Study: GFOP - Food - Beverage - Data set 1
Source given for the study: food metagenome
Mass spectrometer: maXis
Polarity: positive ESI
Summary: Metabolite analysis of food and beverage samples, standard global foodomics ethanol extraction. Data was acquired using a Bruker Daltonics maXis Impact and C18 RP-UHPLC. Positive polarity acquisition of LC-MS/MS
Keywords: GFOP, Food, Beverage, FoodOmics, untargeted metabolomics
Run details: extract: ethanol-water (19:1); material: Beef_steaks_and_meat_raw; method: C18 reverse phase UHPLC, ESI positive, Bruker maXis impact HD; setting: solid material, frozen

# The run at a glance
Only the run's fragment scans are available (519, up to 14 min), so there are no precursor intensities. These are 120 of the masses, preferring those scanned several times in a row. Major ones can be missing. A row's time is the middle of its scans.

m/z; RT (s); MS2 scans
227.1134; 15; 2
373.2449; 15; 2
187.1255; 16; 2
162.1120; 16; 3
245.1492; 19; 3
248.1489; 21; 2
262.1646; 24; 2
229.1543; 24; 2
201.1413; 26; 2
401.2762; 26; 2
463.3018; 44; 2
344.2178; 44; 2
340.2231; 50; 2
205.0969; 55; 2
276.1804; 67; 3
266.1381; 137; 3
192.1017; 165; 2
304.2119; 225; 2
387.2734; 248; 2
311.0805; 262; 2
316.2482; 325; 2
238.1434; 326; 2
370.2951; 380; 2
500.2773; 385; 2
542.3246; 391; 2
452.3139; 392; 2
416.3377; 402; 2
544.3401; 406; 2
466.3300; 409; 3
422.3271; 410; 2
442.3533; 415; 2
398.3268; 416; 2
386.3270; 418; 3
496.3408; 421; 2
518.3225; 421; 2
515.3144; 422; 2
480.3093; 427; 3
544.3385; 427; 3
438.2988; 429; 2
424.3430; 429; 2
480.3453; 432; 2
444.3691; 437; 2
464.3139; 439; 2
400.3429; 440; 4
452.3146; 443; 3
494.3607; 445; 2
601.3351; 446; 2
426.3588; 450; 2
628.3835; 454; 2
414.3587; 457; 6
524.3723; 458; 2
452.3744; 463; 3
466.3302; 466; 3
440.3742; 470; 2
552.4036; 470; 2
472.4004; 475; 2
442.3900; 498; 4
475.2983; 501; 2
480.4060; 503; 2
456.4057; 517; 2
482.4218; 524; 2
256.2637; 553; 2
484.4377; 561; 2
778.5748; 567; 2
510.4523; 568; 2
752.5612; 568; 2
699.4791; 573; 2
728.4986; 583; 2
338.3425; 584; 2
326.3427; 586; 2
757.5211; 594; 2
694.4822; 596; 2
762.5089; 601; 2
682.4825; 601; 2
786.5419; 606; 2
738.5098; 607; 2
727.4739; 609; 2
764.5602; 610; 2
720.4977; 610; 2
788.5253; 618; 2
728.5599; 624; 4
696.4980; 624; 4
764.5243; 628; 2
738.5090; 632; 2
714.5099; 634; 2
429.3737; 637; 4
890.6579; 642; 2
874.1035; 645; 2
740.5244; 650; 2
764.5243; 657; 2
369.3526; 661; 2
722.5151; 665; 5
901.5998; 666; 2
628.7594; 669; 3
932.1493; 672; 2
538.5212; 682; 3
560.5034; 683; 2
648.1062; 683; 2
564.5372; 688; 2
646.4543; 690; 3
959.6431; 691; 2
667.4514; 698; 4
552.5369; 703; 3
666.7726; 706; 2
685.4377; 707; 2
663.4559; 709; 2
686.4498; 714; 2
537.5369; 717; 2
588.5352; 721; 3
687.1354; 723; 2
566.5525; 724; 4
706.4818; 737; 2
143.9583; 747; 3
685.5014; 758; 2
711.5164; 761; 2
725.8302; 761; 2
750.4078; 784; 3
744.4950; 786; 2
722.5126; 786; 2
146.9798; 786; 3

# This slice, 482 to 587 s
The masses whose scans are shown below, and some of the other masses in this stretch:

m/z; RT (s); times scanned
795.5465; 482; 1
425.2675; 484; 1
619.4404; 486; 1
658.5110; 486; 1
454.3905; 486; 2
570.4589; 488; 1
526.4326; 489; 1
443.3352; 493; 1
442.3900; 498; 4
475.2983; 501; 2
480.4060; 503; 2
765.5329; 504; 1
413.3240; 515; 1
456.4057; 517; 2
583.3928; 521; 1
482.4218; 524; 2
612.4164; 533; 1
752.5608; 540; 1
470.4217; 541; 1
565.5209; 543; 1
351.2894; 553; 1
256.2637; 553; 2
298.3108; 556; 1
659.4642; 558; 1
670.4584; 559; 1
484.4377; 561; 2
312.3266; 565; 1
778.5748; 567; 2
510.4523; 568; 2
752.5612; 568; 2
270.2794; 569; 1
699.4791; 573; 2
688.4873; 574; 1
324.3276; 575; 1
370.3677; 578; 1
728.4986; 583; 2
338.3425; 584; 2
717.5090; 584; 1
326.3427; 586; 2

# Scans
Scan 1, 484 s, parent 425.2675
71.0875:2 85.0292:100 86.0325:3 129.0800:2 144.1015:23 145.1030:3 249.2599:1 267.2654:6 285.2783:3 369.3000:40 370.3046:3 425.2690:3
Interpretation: Ion formula probably C25H38NaO4+. This ion alone may not settle the call.
Annotated peaks: m/z 85.0292 C4H5O2+ | m/z 425.2690 C25H38NaO4+ precursor

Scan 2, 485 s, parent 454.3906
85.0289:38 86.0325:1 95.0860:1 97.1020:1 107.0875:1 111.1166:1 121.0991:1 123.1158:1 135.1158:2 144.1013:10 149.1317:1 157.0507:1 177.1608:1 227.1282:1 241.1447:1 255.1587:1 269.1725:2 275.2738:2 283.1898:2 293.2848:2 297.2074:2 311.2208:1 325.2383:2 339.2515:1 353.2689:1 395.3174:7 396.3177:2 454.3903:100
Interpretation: CAR 20:1, C27H51NO4, [M+H]+; acylcarnitine by its class-specific fragments. Double-bond position and branching are not determined.
Annotated peaks: m/z 85.0289 C4H5O2+ | m/z 135.1158 C10H15+ | m/z 144.1013 C7H14NO2+ | m/z 275.2738 C20H35+ | m/z 283.1898 C16H27O4+ | m/z 293.2848 C20H37O+ | m/z 297.2074 C17H29O4+ | m/z 325.2383 C19H33O4+ | m/z 395.3174 C24H43O4+ | m/z 454.3903 C27H52NO4+ precursor

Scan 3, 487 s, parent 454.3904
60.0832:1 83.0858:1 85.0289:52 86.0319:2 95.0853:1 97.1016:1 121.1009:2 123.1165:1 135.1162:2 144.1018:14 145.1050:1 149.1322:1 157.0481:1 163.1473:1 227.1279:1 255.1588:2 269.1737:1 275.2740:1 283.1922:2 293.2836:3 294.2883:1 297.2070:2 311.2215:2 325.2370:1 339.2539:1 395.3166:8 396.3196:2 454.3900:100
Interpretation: Lipid: CAR 20:1 (C27H51NO4, [M+H]+). The chain is known only by its carbons and double bonds.
Annotated peaks: m/z 85.0289 C4H5O2+ | m/z 135.1162 C10H15+ | m/z 144.1018 C7H14NO2+ | m/z 293.2836 C20H37O+ | m/z 395.3166 C24H43O4+ | m/z 454.3900 C27H52NO4+ precursor

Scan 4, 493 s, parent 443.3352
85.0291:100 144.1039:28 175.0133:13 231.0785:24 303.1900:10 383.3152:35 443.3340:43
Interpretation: C23H48NaO6+; most likely C23H48O6 as [M+Na]+. No structure assigned. Likely class: Organooxygen compounds. This ion alone may not settle the call.
Annotated peaks: m/z 85.0291 C4H5O2+ | m/z 443.3340 C23H48NaO6+ precursor

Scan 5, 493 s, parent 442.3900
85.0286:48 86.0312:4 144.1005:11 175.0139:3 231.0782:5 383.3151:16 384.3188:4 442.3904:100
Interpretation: Lipid: CAR 19:0 (C26H51NO4, [M+H]+). The spectrum gives chain length, not branching or attachment site.
Annotated peaks: m/z 85.0286 C4H5O2+ | m/z 144.1005 C7H14NO2+ | m/z 383.3151 C23H43O4+ | m/z 442.3904 C26H52NO4+ precursor

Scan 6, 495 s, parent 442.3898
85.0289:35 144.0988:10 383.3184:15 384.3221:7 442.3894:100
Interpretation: The ion is C26H52NO4+. Likely class: Fatty Acyls.
Annotated peaks: m/z 85.0289 C4H5O2+ | m/z 442.3894 C26H52NO4+ precursor

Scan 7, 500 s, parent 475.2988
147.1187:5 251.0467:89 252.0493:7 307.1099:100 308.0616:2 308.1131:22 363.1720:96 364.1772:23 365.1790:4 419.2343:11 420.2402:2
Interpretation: C28H44O4P+; most likely C28H43O4P as [M+H]+. No structure assigned. Likely class: Organic phosphoric acids and derivatives.
Annotated peaks: m/z 251.0467 C12H12O4P+ | m/z 307.1099 C16H20O4P+ | m/z 363.1720 C20H28O4P+ | m/z 419.2343 C24H36O4P+

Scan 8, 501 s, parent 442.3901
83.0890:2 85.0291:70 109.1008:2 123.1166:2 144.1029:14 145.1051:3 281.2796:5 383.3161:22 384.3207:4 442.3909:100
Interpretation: CAR 19:0, C26H51NO4, [M+H]+; acylcarnitine by its class-specific fragments.
Annotated peaks: m/z 85.0291 C4H5O2+ | m/z 144.1029 C7H14NO2+ | m/z 383.3161 C23H43O4+ | m/z 442.3909 C26H52NO4+ precursor

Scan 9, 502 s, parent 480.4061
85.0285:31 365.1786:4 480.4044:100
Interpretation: The ion is C29H54NO4+. A better scan would help confirm this.
Annotated peaks: m/z 85.0285 C4H5O2+ | m/z 480.4044 C29H54NO4+ precursor

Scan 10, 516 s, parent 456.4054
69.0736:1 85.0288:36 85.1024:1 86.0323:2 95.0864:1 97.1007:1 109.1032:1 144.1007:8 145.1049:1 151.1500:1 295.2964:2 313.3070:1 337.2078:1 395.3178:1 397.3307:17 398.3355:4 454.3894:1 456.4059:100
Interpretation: Lipid: CAR 20:0 (C27H53NO4, [M+H]+).
Annotated peaks: m/z 85.0288 C4H5O2+ | m/z 144.1007 C7H14NO2+ | m/z 397.3307 C24H45O4+ | m/z 456.4059 C27H54NO4+ precursor

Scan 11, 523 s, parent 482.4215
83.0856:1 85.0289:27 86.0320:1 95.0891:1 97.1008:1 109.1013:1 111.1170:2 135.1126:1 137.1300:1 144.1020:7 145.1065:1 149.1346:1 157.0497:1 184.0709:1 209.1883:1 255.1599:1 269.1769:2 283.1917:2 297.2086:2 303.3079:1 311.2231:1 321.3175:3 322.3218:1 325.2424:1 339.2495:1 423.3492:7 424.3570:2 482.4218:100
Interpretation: Lipid: CAR 22:1 (C29H55NO4, [M+H]+).
Annotated peaks: m/z 85.0289 C4H5O2+ | m/z 109.1013 C8H13+ | m/z 111.1170 C8H15+ | m/z 144.1020 C7H14NO2+ | m/z 209.1883 C14H25O+ | m/z 283.1917 C16H27O4+ | m/z 311.2231 C18H31O4+ | m/z 423.3492 C26H47O4+ | m/z 482.4218 C29H56NO4+ precursor

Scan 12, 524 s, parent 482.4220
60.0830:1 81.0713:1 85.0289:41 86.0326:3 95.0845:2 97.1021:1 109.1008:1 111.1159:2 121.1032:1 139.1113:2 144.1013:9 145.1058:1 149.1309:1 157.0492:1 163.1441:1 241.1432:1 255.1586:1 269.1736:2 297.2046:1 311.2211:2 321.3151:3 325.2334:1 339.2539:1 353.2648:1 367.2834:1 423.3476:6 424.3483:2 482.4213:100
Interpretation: Lipid: CAR 22:1 (C29H55NO4, [M+H]+).
Annotated peaks: m/z 85.0289 C4H5O2+ | m/z 95.0845 C7H11+ | m/z 111.1159 C8H15+ | m/z 144.1013 C7H14NO2+ | m/z 311.2211 C18H31O4+ | m/z 321.3151 C22H41O+ | m/z 423.3476 C26H47O4+ | m/z 482.4213 C29H56NO4+ precursor

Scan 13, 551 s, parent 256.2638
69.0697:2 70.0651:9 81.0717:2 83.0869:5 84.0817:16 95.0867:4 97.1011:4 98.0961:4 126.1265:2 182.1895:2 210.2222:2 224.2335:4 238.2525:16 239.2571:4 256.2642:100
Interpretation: C16H34NO+; most likely C16H33NO as [M+H]+. No structure assigned.
Annotated peaks: m/z 69.0697 C5H9+ | m/z 70.0651 C4H8N+ | m/z 84.0817 C5H10N+ | m/z 97.1011 C7H13+ | m/z 98.0961 C6H12N+ | m/z 126.1265 C8H16N+ | m/z 182.1895 C12H24N+ | m/z 210.2222 C14H28N+ | m/z 238.2525 C16H32N+ | m/z 256.2642 C16H34NO+ precursor

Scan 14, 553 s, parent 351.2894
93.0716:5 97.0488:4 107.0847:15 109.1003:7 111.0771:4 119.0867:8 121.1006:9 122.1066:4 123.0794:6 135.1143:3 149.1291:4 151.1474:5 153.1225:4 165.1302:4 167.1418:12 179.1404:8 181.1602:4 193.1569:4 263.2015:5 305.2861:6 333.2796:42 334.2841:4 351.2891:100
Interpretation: [M+H]+ of C22H38O3; a weak lead is 3,4-Dimethyl-5-pentyl-2-furanundecanoic acid, CCCCCc1oc(CCCCCCCCCCC(=O)O)c(C)c1C or something close to it. Likely class: Hydroxy acids and derivatives.
Annotated peaks: m/z 107.0847 C8H11+ | m/z 109.1003 C8H13+ | m/z 121.1006 C9H13+ | m/z 123.0794 C8H11O+ | m/z 151.1474 C11H19+ | m/z 167.1418 C11H19O+ | m/z 193.1569 C13H21O+ | m/z 263.2015 C17H27O2+ | m/z 333.2796 C22H37O2+ | m/z 351.2891 C22H39O3+ precursor

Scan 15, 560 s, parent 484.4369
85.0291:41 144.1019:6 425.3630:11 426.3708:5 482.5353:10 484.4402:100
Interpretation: Lipid: CAR 22:0 (C29H57NO4, [M+H]+). The spectrum gives chain length, not branching or attachment site.
Annotated peaks: m/z 85.0291 C4H5O2+ | m/z 144.1019 C7H14NO2+ | m/z 425.3630 C26H49O4+ | m/z 484.4402 C29H58NO4+ precursor

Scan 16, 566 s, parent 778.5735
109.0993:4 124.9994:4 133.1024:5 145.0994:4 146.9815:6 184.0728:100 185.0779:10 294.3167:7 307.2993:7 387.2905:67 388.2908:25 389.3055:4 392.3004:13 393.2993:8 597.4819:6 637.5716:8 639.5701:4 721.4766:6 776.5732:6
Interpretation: Ion formula probably C45H81NO7P+.
Annotated peaks: m/z 184.0728 C5H15NO4P+ | m/z 294.3167 C20H40N+ | m/z 307.2993 C21H39O+ | m/z 387.2905 C25H39O3+ | m/z 389.3055 C25H41O3+ | m/z 393.2993 C24H41O4+

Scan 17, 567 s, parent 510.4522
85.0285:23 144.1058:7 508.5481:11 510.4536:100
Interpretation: The ion is C31H60NO4+. Likely class: Fatty Acyls.
Annotated peaks: m/z 85.0285 C4H5O2+ | m/z 510.4536 C31H60NO4+ precursor

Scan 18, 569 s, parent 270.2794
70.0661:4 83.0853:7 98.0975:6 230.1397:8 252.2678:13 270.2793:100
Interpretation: C17H36NO+; most likely C17H35NO as [M+H]+. No structure assigned.
Annotated peaks: m/z 70.0661 C4H8N+ | m/z 83.0853 C6H11+ | m/z 252.2678 C17H34N+ | m/z 270.2793 C17H36NO+ precursor

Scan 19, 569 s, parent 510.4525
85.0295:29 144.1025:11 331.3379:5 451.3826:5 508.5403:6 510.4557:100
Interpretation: Tentative formulas, best first: C31H60NO4+ 0.67. Assuming C31H60NO4+: assigned product ions: 331.3379 C24H43+, 144.1025 C7H14NO2+, 85.0295 C4H5O2+.

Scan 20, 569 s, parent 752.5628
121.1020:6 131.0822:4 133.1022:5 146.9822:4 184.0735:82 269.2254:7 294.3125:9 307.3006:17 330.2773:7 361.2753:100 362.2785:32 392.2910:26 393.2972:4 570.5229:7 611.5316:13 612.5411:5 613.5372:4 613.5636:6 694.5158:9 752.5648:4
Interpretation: The ion is C43H79NO7P+. Likely class: Glycerophospholipids.
Annotated peaks: m/z 121.1020 C9H13+ | m/z 184.0735 C5H15NO4P+ | m/z 269.2254 C20H29+ | m/z 307.3006 C21H39O+ | m/z 330.2773 C22H36NO+ | m/z 570.5229 C38H68NO2+ | m/z 694.5158 C40H73NO6P+ | m/z 752.5648 C43H79NO7P+ precursor

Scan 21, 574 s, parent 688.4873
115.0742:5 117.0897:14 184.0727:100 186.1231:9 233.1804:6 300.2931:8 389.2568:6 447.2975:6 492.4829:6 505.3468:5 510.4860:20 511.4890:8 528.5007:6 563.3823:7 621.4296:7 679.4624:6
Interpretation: Ion formula probably C37H71NO8P+. A better scan would help confirm this.
Annotated peaks: m/z 115.0742 C6H11O2+ | m/z 117.0897 C6H13O2+ | m/z 184.0727 C5H15NO4P+ | m/z 510.4860 C32H64NO3+ | m/z 528.5007 C32H66NO4+ | m/z 621.4296 C36H62O6P+

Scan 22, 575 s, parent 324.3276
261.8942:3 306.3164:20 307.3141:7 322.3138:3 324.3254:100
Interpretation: C21H42NO+; most likely C21H41NO as [M+H]+. No structure assigned.
Annotated peaks: m/z 306.3164 C21H40N+ | m/z 324.3254 C21H42NO+ precursor

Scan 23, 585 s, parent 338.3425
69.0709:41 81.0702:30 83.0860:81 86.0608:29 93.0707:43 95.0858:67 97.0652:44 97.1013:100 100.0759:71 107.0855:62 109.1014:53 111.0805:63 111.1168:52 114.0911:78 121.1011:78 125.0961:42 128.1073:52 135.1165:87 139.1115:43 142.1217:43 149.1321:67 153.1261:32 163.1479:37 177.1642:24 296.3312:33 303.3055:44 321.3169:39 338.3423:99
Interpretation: C22H44NO+; most likely C22H43NO as [M+H]+. No structure assigned. Likely class: Fatty Acyls.
Annotated peaks: m/z 69.0709 C5H9+ | m/z 81.0702 C6H9+ | m/z 83.0860 C6H11+ | m/z 86.0608 C4H8NO+ | m/z 93.0707 C7H9+ | m/z 95.0858 C7H11+ | m/z 97.0652 C6H9O+ | m/z 97.1013 C7H13+ | m/z 100.0759 C5H10NO+ | m/z 107.0855 C8H11+ | m/z 109.1014 C8H13+ | m/z 111.0805 C7H11O+ | m/z 111.1168 C8H15+ | m/z 114.0911 C6H12NO+ | m/z 121.1011 C9H13+ | m/z 125.0961 C8H13O+ | m/z 128.1073 C7H14NO+ | m/z 135.1165 C10H15+ | m/z 139.1115 C9H15O+ | m/z 142.1217 C8H16NO+ | m/z 149.1321 C11H17+ | m/z 153.1261 C10H17O+ | m/z 163.1479 C12H19+ | m/z 177.1642 C13H21+ | m/z 296.3312 C20H42N+ | m/z 303.3055 C22H39+ | m/z 321.3169 C22H41O+ | m/z 338.3423 C22H44NO+ precursor

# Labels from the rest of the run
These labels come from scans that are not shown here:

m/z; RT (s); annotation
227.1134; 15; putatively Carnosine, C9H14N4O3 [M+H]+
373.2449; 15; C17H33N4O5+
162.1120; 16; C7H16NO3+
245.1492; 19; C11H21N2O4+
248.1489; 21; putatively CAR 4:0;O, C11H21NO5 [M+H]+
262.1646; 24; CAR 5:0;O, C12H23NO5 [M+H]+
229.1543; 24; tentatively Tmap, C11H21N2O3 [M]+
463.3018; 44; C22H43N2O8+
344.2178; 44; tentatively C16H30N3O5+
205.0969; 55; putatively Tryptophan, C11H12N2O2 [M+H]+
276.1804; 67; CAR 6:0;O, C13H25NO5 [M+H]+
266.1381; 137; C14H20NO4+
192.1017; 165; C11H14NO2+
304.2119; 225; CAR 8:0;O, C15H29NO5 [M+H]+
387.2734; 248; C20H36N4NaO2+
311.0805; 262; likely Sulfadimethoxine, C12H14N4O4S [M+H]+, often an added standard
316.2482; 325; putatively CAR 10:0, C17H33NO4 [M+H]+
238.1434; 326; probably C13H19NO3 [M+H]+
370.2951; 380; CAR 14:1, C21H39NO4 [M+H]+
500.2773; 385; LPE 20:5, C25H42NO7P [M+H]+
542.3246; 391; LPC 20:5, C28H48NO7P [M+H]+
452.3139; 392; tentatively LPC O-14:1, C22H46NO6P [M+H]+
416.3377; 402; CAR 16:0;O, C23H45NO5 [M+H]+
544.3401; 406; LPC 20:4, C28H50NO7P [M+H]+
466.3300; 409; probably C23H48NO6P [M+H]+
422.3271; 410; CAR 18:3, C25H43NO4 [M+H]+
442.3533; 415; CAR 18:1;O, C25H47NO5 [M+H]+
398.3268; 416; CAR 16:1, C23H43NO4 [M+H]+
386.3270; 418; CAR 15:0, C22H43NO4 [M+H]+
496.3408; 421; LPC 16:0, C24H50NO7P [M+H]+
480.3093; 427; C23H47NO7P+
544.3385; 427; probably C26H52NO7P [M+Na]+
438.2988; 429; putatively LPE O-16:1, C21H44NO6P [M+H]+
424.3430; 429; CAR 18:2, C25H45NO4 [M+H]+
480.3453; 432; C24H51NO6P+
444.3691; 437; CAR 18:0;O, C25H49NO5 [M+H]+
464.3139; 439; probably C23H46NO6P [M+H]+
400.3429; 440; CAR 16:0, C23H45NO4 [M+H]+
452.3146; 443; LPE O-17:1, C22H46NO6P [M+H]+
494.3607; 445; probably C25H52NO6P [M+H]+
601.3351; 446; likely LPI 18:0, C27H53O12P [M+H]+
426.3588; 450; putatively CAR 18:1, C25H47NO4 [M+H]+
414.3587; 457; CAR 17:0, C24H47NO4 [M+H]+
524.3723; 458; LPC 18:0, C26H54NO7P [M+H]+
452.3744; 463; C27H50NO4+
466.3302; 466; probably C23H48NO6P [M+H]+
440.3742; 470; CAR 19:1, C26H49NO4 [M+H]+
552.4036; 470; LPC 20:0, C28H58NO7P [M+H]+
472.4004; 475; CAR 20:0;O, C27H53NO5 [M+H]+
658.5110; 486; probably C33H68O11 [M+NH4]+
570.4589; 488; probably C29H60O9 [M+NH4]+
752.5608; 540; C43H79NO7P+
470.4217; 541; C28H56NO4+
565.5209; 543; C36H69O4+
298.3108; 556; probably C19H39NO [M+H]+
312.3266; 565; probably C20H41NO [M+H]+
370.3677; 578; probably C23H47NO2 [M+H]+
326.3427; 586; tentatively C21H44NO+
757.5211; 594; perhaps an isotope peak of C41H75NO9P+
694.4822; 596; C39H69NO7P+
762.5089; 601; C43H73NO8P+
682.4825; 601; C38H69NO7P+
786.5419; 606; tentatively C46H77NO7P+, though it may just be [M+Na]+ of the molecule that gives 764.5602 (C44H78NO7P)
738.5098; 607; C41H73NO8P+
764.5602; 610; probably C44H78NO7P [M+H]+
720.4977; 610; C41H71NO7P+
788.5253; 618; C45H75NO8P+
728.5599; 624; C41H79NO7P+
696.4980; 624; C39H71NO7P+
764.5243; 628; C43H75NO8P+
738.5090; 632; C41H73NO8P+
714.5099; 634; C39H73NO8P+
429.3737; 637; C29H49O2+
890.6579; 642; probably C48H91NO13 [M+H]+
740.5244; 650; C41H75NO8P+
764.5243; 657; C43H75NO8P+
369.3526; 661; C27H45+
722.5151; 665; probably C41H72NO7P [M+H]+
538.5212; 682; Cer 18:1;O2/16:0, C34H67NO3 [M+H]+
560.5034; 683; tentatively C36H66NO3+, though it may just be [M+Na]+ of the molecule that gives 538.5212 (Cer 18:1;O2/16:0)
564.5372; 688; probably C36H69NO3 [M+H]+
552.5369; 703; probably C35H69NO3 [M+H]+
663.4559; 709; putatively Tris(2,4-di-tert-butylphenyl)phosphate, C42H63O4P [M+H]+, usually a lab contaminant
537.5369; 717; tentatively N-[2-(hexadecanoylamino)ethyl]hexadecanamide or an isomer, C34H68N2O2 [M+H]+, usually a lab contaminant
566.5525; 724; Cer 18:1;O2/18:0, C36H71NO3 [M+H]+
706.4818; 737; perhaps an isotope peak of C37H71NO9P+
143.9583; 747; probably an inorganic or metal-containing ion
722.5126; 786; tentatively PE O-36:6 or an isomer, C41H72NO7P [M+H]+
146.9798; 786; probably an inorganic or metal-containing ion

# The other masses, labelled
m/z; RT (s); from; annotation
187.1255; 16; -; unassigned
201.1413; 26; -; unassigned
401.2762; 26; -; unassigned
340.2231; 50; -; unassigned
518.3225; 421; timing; probably [M+Na]+ of the molecule that gives 496.3408 (LPC 16:0)
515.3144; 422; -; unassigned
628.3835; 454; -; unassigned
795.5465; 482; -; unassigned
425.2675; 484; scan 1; tentatively C25H38NaO4+
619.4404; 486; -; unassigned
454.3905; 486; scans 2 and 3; CAR 20:1, C27H51NO4 [M+H]+
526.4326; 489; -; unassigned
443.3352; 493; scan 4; probably C23H48O6 [M+Na]+
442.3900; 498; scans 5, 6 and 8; CAR 19:0, C26H51NO4 [M+H]+
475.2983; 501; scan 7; probably C28H43O4P [M+H]+
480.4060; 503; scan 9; probably C29H54NO4+
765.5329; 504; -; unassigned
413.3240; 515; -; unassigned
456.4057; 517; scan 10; CAR 20:0, C27H53NO4 [M+H]+
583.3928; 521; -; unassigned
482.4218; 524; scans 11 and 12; CAR 22:1, C29H55NO4 [M+H]+
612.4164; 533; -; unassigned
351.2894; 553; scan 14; tentatively 3,4-Dimethyl-5-pentyl-2-furanundecanoic acid or an isomer, C22H38O3 [M+H]+
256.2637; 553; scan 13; probably C16H33NO [M+H]+
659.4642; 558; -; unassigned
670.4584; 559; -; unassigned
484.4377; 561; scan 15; CAR 22:0, C29H57NO4 [M+H]+
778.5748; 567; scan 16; tentatively C45H81NO7P+
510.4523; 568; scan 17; C31H60NO4+
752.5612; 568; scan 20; C43H79NO7P+
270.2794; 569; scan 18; probably C17H35NO [M+H]+
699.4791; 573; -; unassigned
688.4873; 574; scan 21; tentatively C37H71NO8P+
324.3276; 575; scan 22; probably C21H41NO [M+H]+
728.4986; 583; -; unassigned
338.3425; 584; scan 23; probably C22H43NO [M+H]+
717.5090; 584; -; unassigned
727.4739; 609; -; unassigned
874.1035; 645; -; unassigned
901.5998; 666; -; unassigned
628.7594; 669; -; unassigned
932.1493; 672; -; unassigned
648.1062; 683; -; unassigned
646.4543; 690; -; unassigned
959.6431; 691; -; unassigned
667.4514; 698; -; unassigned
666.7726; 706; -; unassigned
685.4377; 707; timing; probably [M+Na]+ of the molecule that gives 663.4559 (putatively Tris(2,4-di-tert-butylphenyl)phosphate), usually a lab contaminant
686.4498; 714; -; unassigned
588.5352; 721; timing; probably [M+Na]+ of the molecule that gives 566.5525 (Cer 18:1;O2/18:0)
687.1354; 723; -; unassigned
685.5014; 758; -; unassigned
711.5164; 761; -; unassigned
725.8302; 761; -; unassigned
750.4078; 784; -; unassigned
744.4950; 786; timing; probably [M+Na]+ of the molecule that gives 722.5126 (tentatively PE O-36:6 or an isomer)

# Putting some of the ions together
- At 421 s, 2 masses probably come from one molecule, LPC 16:0 (C24H50NO7P): 496.3408 [M+H]+ and 518.3225 [M+Na]+.
- At 709 s, 2 masses probably come from one molecule, putatively Tris(2,4-di-tert-butylphenyl)phosphate (C42H63O4P), usually a lab contaminant: 663.4559 [M+H]+ and 685.4377 [M+Na]+.
- At 724 s, 2 masses probably come from one molecule, Cer 18:1;O2/18:0 (C36H71NO3): 566.5525 [M+H]+ and 588.5352 [M+Na]+.
- At 786 s, 2 masses probably come from one molecule, tentatively PE O-36:6 or an isomer (C41H72NO7P): 722.5126 [M+H]+ and 744.4950 [M+Na]+.